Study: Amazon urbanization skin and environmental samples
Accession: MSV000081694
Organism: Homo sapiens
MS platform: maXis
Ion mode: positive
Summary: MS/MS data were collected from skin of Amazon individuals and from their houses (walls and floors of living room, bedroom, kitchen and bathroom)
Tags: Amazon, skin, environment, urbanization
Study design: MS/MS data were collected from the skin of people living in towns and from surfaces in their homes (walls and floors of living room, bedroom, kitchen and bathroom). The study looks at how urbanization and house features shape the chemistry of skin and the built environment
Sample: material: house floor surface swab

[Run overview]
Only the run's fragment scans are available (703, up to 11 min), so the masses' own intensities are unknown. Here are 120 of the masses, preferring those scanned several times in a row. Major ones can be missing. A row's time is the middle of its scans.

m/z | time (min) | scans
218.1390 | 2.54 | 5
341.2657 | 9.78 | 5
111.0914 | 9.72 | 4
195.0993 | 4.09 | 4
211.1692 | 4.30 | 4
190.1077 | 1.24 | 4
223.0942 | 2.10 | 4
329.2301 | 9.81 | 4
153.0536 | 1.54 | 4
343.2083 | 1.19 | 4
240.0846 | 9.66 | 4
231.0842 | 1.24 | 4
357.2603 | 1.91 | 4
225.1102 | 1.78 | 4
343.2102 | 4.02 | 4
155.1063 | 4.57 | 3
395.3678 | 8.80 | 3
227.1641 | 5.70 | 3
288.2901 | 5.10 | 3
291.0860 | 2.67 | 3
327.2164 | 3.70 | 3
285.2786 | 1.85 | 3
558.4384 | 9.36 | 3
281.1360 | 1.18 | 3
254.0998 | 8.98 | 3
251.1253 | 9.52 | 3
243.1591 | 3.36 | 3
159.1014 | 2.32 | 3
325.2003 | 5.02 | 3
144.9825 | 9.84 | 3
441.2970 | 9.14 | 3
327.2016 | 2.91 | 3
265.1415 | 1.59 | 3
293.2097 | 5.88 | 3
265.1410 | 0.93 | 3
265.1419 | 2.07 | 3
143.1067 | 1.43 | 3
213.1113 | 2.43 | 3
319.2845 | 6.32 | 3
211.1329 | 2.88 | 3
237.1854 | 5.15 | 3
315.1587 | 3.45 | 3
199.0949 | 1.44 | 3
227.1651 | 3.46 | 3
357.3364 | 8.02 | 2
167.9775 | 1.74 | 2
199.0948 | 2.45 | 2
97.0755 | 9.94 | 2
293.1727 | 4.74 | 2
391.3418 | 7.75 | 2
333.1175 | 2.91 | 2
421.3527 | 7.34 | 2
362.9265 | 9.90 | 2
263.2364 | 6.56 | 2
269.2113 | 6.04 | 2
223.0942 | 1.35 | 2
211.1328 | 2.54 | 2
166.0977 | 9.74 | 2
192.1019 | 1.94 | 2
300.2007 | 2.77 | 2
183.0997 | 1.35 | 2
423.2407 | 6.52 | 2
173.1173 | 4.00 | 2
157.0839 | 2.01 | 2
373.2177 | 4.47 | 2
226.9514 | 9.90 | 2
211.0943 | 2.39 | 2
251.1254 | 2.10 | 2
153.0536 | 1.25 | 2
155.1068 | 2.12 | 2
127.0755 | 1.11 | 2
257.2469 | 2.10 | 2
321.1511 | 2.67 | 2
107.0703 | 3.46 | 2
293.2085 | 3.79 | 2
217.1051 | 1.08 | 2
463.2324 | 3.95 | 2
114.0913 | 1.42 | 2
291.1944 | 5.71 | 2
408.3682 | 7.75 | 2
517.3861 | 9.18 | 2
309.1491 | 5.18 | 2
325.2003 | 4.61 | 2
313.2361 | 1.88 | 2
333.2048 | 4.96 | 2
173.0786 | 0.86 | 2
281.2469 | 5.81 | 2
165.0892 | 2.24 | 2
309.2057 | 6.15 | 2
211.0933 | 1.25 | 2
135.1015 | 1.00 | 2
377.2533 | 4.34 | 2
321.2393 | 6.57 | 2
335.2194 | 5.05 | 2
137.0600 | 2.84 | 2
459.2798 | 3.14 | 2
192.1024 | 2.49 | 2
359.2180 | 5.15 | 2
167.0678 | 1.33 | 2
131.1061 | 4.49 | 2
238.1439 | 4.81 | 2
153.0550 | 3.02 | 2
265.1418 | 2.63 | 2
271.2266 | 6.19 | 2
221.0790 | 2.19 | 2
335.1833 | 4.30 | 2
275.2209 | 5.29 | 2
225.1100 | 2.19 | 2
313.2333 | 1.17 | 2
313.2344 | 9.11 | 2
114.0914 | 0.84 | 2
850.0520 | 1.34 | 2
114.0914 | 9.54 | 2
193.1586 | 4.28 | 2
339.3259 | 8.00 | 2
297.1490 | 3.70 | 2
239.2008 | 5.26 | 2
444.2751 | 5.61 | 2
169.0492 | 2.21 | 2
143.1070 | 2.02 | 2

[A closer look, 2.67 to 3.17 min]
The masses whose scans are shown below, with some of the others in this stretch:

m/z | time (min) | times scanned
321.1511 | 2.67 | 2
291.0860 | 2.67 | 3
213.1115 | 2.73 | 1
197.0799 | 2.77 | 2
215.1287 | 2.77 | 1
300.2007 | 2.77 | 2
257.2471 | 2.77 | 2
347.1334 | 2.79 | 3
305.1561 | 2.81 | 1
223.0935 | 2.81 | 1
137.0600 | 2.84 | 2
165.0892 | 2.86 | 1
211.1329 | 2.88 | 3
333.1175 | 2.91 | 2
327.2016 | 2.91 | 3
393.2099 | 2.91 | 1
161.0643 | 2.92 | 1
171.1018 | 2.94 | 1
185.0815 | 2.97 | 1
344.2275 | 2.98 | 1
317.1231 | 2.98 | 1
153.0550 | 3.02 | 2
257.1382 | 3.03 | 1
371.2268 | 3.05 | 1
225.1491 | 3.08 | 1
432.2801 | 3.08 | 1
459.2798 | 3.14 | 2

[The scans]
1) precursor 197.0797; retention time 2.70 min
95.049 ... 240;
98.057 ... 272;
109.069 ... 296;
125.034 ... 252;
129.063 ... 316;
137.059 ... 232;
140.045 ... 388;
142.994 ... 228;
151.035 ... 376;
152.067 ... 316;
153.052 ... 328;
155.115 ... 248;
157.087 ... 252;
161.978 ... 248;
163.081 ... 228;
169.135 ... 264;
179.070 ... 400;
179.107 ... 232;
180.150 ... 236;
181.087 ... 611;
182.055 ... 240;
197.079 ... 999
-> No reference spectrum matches. No confident formula. Mass differences fit H2O to 179.070, C2H4O2 to 137.059. Low-mass fragments fit 140.045 C5H6N3O2+.

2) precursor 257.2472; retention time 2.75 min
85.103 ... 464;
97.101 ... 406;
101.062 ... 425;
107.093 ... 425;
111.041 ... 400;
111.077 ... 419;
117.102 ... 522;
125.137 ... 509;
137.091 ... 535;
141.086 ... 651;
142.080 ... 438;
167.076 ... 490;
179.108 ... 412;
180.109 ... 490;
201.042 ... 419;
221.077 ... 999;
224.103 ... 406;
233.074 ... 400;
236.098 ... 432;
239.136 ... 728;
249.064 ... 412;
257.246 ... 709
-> Ion formula probably C16H33O2+. Some main peaks are unassigned, so the spectrum may be mixed.

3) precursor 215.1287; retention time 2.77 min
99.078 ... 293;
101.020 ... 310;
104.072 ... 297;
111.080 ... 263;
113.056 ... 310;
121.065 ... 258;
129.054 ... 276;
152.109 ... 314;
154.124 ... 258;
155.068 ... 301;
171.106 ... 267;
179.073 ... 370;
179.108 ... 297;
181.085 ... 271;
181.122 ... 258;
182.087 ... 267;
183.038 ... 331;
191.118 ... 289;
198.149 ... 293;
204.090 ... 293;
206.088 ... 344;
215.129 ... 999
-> Ion formula probably C11H19O4+. This spectrum alone may not be enough to confirm it. Some main peaks are unassigned, so the spectrum may be mixed.

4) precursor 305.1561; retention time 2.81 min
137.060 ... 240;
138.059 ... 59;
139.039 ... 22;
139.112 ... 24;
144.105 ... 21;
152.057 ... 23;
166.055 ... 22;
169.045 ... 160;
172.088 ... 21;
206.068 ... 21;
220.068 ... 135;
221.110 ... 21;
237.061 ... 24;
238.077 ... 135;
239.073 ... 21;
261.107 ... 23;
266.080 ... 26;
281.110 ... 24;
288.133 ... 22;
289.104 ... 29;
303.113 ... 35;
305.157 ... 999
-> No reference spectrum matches. No confident formula. Low-mass fragments fit 139.112 C9H15O+.

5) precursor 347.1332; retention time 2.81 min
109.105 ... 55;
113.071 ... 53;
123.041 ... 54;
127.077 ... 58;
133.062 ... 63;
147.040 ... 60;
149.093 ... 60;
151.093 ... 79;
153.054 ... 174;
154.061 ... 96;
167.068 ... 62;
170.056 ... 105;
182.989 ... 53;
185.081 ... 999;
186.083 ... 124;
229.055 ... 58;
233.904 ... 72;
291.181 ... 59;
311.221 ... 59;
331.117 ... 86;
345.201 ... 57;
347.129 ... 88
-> Likely formula C15H22O9 ([M+H]+, ion C15H23O9+).
Annotated peaks: 153.054 = C8H9O3+ | 185.081 = C9H13O4+ | 229.055 = C6H13O9+

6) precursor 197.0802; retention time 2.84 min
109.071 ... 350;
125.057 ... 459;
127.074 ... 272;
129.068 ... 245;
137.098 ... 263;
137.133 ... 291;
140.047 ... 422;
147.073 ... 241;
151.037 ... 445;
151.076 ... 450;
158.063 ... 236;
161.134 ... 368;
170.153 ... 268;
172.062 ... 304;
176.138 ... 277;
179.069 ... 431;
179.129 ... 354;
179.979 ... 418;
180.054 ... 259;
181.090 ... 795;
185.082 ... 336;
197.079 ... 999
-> Ion formula probably C10H13O4+. Some main peaks are unassigned, so the spectrum may be mixed.

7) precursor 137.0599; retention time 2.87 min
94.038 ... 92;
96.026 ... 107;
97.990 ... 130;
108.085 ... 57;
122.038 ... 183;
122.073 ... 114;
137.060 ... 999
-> Ion formula probably C8H9O2+.

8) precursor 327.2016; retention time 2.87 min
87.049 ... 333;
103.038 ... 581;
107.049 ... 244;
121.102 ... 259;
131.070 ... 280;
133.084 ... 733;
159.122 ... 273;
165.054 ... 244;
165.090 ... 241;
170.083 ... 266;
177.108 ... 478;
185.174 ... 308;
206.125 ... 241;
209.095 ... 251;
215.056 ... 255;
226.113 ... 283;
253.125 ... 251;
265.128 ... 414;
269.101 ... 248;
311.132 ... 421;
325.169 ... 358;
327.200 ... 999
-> Ion formula probably C14H31O8+. Some main peaks are unassigned, so the spectrum may be mixed.

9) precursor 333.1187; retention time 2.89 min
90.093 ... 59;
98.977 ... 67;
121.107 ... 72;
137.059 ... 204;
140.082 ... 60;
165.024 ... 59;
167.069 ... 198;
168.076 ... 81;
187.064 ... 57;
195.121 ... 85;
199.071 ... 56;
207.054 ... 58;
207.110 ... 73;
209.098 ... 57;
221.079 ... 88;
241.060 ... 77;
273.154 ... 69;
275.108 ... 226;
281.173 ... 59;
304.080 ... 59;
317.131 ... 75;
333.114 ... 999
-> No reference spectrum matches. No confident formula. Low-mass fragments fit 168.076 C7H10N3O2+.

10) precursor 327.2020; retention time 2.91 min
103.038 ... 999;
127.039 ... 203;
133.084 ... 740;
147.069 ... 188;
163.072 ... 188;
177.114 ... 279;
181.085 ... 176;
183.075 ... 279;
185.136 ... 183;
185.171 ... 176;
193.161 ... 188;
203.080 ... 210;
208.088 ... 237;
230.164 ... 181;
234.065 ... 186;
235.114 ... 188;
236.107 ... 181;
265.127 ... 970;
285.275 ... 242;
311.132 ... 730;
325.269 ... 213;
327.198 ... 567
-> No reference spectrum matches. No confident formula. Low-mass fragments fit 103.038 C4H7O3+.

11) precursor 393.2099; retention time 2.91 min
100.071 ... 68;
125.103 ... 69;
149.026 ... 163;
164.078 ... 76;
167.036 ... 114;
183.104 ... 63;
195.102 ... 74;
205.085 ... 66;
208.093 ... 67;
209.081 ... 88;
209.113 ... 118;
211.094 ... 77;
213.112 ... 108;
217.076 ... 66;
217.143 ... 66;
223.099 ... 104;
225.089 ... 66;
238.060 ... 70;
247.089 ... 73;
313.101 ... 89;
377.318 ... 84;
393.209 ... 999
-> Ion formula probably C16H34NaO9+. Another ion of the same compound would help confirm this.

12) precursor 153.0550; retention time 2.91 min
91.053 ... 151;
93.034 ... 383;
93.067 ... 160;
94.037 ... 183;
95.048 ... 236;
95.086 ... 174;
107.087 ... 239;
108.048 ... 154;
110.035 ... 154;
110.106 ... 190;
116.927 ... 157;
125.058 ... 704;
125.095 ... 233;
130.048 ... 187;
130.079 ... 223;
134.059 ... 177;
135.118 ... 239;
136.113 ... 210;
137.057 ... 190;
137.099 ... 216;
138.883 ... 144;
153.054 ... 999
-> Likely formula C8H8O3 ([M+H]+, ion C8H9O3+). Some main peaks are unassigned, so the spectrum may be mixed.

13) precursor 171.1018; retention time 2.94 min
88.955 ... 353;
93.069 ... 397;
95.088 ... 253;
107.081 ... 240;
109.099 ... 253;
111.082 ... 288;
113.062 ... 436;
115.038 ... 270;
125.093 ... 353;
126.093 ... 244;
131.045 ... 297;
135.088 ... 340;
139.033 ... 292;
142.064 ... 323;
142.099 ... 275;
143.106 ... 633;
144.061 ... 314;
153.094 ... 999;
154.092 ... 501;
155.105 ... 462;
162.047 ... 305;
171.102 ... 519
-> Likely formula C9H14O3 ([M+H]+, ion C9H15O3+). Some main peaks are unassigned, so the spectrum may be mixed.

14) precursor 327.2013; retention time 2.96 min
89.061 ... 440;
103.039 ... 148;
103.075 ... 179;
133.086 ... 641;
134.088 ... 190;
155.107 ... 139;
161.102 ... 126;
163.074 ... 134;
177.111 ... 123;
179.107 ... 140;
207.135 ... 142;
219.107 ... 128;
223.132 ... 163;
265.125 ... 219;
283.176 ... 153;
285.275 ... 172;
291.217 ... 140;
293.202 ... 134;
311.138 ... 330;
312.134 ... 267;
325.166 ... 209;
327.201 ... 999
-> Tentatively heptaethylene glycol, OCCOCCOCCOCCOCCOCCOCCO (C14H30O8, [M+H]+).

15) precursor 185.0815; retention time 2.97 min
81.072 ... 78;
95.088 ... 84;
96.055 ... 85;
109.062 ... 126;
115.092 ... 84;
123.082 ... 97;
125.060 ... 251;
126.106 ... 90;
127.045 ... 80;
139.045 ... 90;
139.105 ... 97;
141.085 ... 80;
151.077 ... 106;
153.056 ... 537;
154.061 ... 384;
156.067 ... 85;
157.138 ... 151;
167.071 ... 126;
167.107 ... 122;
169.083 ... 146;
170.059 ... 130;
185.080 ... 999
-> Ion formula C9H13O4+; adduct and structure open. A better scan would help confirm this.

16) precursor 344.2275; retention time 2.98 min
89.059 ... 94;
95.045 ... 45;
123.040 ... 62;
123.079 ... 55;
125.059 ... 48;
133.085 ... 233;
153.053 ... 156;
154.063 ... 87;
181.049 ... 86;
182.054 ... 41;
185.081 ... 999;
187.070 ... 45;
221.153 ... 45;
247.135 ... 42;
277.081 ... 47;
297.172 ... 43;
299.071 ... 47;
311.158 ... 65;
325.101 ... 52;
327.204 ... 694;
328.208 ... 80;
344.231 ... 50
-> Elutes with scan 14, and the two masses fit one molecule, C14H30O8, as [M+H]+ there and [M+NH4]+ here. [M+NH4]+ of C14H30O8, probably heptaethylene glycol, OCCOCCOCCOCCOCCOCCOCCO. Class: Organooxygen compounds.
Annotated peaks: 89.059 = C4H9O2+ from *CCOCCO | 125.059 = C7H9O2+ | 133.085 = C6H13O3+ from *CCOCCOCCO | 185.081 = C9H13O4+ | 327.204 = C14H31O8+ (loss of NH3) | 344.231 = precursor
Structure candidates for C14H30O8 [M+NH4]+, most likely first: heptaethylene glycol, OCCOCCOCCOCCOCCOCCOCCO 0.85 | something else 0.15

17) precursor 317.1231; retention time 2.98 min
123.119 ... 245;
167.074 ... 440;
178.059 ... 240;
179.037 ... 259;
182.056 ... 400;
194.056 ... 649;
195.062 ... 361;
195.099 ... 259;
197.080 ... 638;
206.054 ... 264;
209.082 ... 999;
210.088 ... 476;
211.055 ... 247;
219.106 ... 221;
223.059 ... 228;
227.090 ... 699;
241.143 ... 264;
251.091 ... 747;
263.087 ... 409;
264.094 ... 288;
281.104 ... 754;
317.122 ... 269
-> Ion formula probably C14H21O8+.

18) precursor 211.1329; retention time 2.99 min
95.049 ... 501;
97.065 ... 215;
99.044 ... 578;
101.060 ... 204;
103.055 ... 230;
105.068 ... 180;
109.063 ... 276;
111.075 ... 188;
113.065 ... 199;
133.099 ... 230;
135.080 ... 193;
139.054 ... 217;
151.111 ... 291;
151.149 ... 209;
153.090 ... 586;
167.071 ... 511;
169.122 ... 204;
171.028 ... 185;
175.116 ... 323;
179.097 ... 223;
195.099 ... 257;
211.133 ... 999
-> Ion formula C12H19O3+; adduct and structure open.

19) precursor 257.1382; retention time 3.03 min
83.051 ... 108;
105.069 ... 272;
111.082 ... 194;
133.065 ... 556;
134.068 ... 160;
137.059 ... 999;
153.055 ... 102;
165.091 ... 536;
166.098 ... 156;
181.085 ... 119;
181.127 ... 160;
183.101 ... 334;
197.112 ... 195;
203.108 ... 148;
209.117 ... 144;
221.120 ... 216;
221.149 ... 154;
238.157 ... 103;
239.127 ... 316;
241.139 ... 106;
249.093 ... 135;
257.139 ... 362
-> Ion formula C13H21O5+; adduct and structure open.
Annotated peaks: 105.069 = C8H9+ | 133.065 = C9H9O+ | 137.059 = C8H9O2+ | 153.055 = C8H9O3+ | 165.091 = C10H13O2+ (loss of C3H8O3) | 166.098 = C10H14O2+• | 181.085 = C10H13O3+ (loss of C3H8O2) | 183.101 = C10H15O3+ (loss of C3H6O2) | 203.108 = C13H15O2+ (loss of 3 H2O) | 209.117 = C12H17O3+ (loss of CH4O2) | 239.127 = C13H19O4+ (loss of H2O) | 257.139 = precursor
Structure candidates for C13H20O5 [M+H]+, most likely first: 2-[4-(3-Hydroxypropyl)-2-methoxyphenoxy]-1,3-propanediol, COc1cc(CCCO)ccc1OC(CO)CO 0.19 | something else 0.81

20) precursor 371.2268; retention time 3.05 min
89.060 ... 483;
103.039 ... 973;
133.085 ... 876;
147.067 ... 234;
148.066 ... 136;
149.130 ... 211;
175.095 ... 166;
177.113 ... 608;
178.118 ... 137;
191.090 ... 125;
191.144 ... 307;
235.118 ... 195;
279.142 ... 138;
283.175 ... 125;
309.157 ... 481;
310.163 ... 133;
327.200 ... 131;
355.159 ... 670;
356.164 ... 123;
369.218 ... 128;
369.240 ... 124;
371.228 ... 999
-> Ion formula C16H35O9+; adduct and structure open.
Annotated peaks: 89.060 = C4H9O2+ | 103.039 = C4H7O3+ | 133.085 = C6H13O3+ | 177.113 = C8H17O4+ | 191.090 = C8H15O5+ | 191.144 = C13H19O+ | 283.175 = C12H27O7+ (loss of C4H8O2) | 327.200 = C14H31O8+ (loss of C2H4O) | 371.228 = precursor

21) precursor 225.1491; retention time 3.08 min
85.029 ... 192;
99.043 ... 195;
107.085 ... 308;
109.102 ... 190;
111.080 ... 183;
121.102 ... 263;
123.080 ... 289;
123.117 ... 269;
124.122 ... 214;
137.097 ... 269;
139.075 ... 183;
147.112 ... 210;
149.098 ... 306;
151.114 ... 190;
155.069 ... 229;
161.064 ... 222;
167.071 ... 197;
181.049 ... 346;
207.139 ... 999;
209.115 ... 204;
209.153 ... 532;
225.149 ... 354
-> Likely formula C13H20O3 ([M+H]+, ion C13H21O3+).

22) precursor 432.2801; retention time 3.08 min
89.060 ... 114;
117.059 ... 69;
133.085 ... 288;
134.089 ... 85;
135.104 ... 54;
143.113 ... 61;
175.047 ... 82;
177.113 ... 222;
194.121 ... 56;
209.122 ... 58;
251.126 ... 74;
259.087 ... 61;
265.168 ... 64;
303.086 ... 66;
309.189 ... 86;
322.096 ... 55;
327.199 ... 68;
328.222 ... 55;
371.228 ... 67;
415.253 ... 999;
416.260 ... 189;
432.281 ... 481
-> Ion formula probably C18H42NO10+. This spectrum alone may not be enough to confirm it.
Annotated peaks: 89.060 = C4H9O2+ | 133.085 = C6H13O3+ | 177.113 = C8H17O4+ | 327.199 = C14H31O8+ | 371.228 = C16H35O9+ (loss of C2H7NO) | 415.253 = C18H39O10+ (loss of NH3) | 432.281 = precursor
Structure candidates for C18H38O10 [M+NH4]+, most likely first: Nonaethylene glycol, OCCOCCOCCOCCOCCOCCOCCOCCOCCO 0.41 | something else 0.59

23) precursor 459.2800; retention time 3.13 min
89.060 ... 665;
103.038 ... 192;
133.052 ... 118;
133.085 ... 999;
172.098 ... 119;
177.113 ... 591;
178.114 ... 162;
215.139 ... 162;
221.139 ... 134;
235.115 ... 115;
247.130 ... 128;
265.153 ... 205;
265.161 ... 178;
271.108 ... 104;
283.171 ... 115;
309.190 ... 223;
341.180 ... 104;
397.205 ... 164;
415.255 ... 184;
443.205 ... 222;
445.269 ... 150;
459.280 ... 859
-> [M+H]+ of C20H42O11, probably decaethylene glycol, OCCOCCOCCOCCOCCOCCOCCOCCOCCOCCO.
Annotated peaks: 89.060 = C4H9O2+ from *CCOCCO | 103.038 = C4H7O3+ | 133.085 = C6H13O3+ from *CCOCCOCCO | 177.113 = C8H17O4+ from *CCOCCOCCOCCO | 221.139 = C10H21O5+ from *CCOCCOCCOCCOCCO | 309.190 = C14H29O7+ from *CCOCCOCCOCCOCCOCCOCCO | 341.180 = C14H29O9+ | 397.205 = C17H33O10+ | 415.255 = C18H39O10+ (loss of C2H4O) | 459.280 = precursor
Structure candidates for C20H42O11 [M+H]+, most likely first: decaethylene glycol, OCCOCCOCCOCCOCCOCCOCCOCCOCCOCCO 0.83 | something else 0.17

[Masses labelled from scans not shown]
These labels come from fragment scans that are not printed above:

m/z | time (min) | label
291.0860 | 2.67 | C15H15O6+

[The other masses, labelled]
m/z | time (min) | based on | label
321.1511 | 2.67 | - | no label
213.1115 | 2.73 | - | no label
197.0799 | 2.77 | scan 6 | tentatively C10H13O4+ (the spectrum may be mixed)
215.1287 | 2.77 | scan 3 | tentatively C11H19O4+ (the spectrum may be mixed)
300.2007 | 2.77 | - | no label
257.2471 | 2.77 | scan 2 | tentatively C16H33O2+ (the spectrum may be mixed)
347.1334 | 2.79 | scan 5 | probably C15H22O9 [M+H]+
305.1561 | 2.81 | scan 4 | no label
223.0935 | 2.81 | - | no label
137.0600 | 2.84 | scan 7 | tentatively C8H9O2+
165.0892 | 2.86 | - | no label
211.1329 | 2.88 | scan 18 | probably C12H19O3+
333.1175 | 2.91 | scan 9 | no label
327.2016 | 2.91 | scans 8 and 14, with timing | probably [M+H]+ of the molecule that gives 344.2275 (likely heptaethylene glycol), usually a lab contaminant
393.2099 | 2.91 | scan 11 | tentatively C16H34NaO9+
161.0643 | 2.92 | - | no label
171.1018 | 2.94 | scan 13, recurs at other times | probably C9H14O3 [M+H]+ (the spectrum may be mixed) (perhaps background, or a peak's tail)
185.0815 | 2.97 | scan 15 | probably C9H13O4+
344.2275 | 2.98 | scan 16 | likely heptaethylene glycol, C14H30O8 [M+NH4]+, usually a lab contaminant
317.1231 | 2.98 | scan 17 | tentatively C14H21O8+
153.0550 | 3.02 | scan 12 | probably C8H8O3 [M+H]+ (the spectrum may be mixed)
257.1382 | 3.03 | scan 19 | C13H21O5+
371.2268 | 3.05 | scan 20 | C16H35O9+
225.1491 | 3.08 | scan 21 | probably C13H20O3 [M+H]+
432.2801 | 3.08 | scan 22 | tentatively C18H42NO10+
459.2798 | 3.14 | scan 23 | likely decaethylene glycol, C20H42O11 [M+H]+, usually a lab contaminant

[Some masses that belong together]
- At 2.98 min, 2 masses probably come from one molecule, likely heptaethylene glycol (C14H30O8), usually a lab contaminant: 344.2275 [M+NH4]+ and 327.2016 [M+H]+.